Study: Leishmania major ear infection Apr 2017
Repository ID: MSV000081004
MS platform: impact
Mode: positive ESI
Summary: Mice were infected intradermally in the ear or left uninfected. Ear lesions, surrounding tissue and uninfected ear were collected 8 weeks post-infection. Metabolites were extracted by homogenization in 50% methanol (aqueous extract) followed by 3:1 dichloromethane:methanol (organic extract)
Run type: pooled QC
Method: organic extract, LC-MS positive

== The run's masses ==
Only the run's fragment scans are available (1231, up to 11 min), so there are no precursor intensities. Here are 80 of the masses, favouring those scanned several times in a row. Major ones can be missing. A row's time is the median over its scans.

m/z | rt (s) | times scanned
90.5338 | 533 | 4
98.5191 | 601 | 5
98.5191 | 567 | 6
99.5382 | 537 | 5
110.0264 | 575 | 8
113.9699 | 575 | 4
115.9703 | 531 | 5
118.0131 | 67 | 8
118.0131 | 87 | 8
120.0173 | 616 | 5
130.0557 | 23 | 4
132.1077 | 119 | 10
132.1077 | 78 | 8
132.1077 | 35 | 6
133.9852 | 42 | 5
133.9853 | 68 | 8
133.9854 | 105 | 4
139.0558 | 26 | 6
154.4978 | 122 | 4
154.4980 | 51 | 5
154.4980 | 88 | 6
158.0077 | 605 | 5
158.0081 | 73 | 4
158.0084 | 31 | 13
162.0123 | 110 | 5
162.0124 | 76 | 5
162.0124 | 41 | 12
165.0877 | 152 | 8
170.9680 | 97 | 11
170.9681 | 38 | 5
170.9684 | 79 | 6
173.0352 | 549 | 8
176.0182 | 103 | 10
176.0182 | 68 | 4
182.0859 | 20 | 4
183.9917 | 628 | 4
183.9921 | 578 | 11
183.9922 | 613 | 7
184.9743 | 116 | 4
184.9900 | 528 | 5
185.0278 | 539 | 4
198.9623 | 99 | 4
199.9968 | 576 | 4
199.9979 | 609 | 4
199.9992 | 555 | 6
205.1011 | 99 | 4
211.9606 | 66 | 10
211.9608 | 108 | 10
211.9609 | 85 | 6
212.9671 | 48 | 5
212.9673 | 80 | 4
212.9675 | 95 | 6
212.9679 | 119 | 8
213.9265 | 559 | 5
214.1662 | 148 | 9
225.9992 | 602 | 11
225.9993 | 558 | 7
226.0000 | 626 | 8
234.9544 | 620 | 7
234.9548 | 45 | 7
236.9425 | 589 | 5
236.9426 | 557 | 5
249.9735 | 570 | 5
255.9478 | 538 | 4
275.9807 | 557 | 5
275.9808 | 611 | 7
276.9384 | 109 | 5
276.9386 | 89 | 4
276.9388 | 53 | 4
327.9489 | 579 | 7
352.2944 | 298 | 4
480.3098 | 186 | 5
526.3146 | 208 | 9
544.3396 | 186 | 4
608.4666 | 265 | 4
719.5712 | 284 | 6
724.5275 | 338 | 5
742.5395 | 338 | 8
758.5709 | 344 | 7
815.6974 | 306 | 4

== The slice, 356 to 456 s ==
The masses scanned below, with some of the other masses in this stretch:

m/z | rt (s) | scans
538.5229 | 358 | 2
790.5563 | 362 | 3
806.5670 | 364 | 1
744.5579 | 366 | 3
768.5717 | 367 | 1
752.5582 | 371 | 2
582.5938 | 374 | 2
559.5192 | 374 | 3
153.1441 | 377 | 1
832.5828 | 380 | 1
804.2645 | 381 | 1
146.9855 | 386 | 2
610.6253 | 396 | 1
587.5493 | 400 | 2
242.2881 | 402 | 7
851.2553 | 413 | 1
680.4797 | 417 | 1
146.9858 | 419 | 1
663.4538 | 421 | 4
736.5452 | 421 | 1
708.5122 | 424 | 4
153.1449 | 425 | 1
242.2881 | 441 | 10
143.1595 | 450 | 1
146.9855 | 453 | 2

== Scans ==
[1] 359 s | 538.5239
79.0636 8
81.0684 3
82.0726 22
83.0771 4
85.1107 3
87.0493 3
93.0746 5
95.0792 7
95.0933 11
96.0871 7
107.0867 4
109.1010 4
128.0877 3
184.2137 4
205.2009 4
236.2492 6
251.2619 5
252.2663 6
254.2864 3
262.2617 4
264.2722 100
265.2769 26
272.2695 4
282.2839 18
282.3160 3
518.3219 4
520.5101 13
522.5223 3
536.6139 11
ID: Tentatively the lipid Cer 34:1;O2 (C34H67NO3, [M+H]+). (p = 0.60).
Assigned peaks: 107.0867 = C8H11+; 264.2722 = C18H34N+; 520.5101 = C34H66NO2+ loss of H2O

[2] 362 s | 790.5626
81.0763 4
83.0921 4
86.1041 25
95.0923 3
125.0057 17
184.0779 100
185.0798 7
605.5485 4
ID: Ion formula probably C42H81NO10P+. (p = 0.60). Likely class: Glycerophospholipids.
Assigned peaks: 184.0779 = C12H10NO+

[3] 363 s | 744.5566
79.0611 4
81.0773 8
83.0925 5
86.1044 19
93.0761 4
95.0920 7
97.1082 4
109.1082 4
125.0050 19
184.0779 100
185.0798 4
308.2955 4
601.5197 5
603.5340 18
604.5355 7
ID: The ion is C41H79NO8P+. (p = 0.93). Likely class: Glycerophospholipids.
Assigned peaks: 184.0779 = C12H10NO+; 601.5197 = C39H69O4+; 603.5340 = C39H71O4+

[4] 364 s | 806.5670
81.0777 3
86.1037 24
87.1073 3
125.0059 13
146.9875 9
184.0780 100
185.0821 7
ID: Ion C46H81NO8P+, likely [M+H]+ of C46H80NO8P; structure open. (p = 0.96). Likely class: Glycerophospholipids.
Assigned peaks: 184.0780 = C12H10NO+

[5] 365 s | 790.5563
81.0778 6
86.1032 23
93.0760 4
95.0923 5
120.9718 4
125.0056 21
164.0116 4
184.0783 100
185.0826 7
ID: The ion is C42H81NO10P+. Some main peaks are unassigned, so the spectrum may be mixed.

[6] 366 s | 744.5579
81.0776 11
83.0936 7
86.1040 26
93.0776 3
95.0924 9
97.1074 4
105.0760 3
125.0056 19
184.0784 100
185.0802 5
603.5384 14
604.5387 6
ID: Ion formula probably C41H79NO8P+. Some main peaks are unassigned, so the spectrum may be mixed.

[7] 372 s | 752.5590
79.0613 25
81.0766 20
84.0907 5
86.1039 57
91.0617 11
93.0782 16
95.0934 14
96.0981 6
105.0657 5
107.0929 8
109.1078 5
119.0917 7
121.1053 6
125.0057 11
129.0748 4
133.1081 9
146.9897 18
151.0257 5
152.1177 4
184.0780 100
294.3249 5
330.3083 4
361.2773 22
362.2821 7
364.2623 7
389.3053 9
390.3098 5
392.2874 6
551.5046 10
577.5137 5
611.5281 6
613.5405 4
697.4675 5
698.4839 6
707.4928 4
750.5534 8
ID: Ion formula probably C43H79NO7P+.

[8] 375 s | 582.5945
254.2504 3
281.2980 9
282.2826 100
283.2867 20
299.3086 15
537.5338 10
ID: [M+NH4]+ of C36H72N2O2; probably N-[2-(hexadecanoylamino)ethyl]octadecanamide, CCCCCCCCCCCCCCCCCC(=O)NCCNC(=O)CCCCCCCCCCCCCCC or a near isomer. (p = 0.71).
Assigned peaks: 281.2980 = C18H37N2+; 282.2826 = C18H36NO+; 299.3086 = C18H39N2O+; 537.5338 = C34H69N2O2+ loss of C2H7N

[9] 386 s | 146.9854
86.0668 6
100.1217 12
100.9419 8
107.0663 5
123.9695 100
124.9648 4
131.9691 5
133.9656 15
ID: Reads as inorganic or metal-containing ion. (p = 0.80)

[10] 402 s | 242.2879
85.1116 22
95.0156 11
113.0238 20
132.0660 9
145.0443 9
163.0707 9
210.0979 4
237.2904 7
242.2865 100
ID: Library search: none. No formula scored well.

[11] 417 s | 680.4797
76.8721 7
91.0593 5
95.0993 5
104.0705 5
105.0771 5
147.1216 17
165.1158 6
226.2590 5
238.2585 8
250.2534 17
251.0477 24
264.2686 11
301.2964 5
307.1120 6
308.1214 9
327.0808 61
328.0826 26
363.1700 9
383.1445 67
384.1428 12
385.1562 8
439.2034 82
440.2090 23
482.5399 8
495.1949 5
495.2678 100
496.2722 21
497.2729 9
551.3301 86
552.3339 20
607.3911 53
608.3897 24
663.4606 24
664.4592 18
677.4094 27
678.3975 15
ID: The ion is C42H67NO4P+. (p = 0.94). Likely class: Organic phosphoric acids and derivatives.
Assigned peaks: 250.2534 = C17H32N+; 251.0477 = C12H12O4P+; 264.2686 = C18H34N+; 383.1445 = C22H24O4P+; 385.1562 = C22H26O4P+; 439.2034 = C26H32O4P+; 495.2678 = C30H40O4P+; 551.3301 = C34H48O4P+; 607.3911 = C38H56O4P+ loss of C4H11N; 608.3897 = C37H55NO4P+ loss of C5H12; 663.4606 = C42H64O4P+ loss of NH3

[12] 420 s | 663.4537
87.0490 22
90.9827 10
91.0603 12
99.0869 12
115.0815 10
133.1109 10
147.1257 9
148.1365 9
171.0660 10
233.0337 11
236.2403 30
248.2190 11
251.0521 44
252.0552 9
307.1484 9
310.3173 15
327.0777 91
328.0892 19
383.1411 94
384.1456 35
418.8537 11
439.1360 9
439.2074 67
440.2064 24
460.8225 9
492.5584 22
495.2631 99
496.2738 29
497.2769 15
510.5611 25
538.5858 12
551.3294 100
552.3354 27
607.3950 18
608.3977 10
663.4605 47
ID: Ion C42H64O4P+, likely [M+H]+ of C42H63O4P; structure open. (p = 0.81). Likely class: Organic phosphoric acids and derivatives.
Ranked candidates for C42H63O4P [M+H]+: Tris(2,4-di-tert-butylphenyl)phosphate, CC(C)(C)c1ccc(OP(=O)(Oc2ccc(C(C)(C)C)cc2C(C)(C)C)Oc2ccc(C(C)(C)C)cc2C(C)(C)C)c(C(C)(C)C)c1: 0.31; tris(2,6-ditert-butylphenyl) phosphate, CC(C)(C)c1cccc(C(C)(C)C)c1OP(=O)(Oc1c(C(C)(C)C)cccc1C(C)(C)C)Oc1c(C(C)(C)C)cccc1C(C)(C)C: 0.06; something else: 0.63
Assigned peaks: 327.0777 = C18H16O4P+; 383.1411 = C22H24O4P+; 439.2074 = C26H32O4P+; 551.3294 = C34H48O4P+; 607.3950 = C38H56O4P+ loss of C4H8

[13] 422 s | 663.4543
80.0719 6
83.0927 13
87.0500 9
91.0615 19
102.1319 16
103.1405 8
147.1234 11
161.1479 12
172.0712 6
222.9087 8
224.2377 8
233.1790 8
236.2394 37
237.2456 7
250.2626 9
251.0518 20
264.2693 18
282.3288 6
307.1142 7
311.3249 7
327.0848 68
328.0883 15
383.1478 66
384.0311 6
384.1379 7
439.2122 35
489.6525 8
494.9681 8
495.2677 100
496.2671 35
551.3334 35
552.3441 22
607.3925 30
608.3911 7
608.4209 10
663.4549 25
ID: Ion C42H64O4P+, likely [M+H]+ of C42H63O4P; structure open. Some main peaks are unassigned, so the spectrum may be mixed.

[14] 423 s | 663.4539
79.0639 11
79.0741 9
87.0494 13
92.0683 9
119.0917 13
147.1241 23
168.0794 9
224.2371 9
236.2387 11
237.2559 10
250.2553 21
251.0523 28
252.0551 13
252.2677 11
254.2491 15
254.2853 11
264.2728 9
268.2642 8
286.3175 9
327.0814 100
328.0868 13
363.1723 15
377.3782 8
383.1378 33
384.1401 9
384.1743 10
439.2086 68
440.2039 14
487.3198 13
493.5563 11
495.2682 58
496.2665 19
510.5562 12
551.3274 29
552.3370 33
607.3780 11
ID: The ion is C42H64O4P+.

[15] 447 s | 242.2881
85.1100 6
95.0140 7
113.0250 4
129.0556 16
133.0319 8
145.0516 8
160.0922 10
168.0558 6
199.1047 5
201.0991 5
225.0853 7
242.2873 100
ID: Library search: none. No formula scored well.

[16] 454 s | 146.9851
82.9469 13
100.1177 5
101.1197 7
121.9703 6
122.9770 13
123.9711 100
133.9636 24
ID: Reads as inorganic or metal-containing ion. This scan alone may not settle the call. (p = 0.51)

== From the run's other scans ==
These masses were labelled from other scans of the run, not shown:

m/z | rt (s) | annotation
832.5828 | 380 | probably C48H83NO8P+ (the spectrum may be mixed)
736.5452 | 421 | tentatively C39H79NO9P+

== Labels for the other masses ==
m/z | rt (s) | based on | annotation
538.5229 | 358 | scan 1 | tentatively Cer 34:1;O2, C34H67NO3 [M+H]+
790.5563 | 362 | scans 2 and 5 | tentatively C42H81NO10P+
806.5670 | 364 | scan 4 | probably C46H80NO8P [M+H]+
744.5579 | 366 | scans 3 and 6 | C41H79NO8P+
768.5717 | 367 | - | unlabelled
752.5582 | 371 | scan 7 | tentatively C43H79NO7P+
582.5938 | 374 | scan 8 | likely N-[2-(hexadecanoylamino)ethyl]octadecanamide or an isomer, C36H72N2O2 [M+NH4]+, usually a lab contaminant
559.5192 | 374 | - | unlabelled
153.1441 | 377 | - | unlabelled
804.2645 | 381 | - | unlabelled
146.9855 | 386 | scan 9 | probably an inorganic or metal-containing ion
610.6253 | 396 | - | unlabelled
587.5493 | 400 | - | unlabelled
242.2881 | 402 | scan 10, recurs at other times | unlabelled (perhaps background, or a peak's tail)
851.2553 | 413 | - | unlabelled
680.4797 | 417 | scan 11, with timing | probably [M+NH4]+ of the molecule that gives 663.4538 (C42H63O4P)
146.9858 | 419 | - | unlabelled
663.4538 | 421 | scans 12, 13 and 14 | probably C42H63O4P [M+H]+
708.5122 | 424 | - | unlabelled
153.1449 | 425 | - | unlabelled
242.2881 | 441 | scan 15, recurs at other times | unlabelled (perhaps background, or a peak's tail)
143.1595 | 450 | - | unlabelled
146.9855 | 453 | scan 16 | probably an inorganic or metal-containing ion

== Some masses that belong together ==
- At 421 s, 2 masses probably come from one molecule, C42H63O4P: 663.4538 [M+H]+ and 680.4797 [M+NH4]+.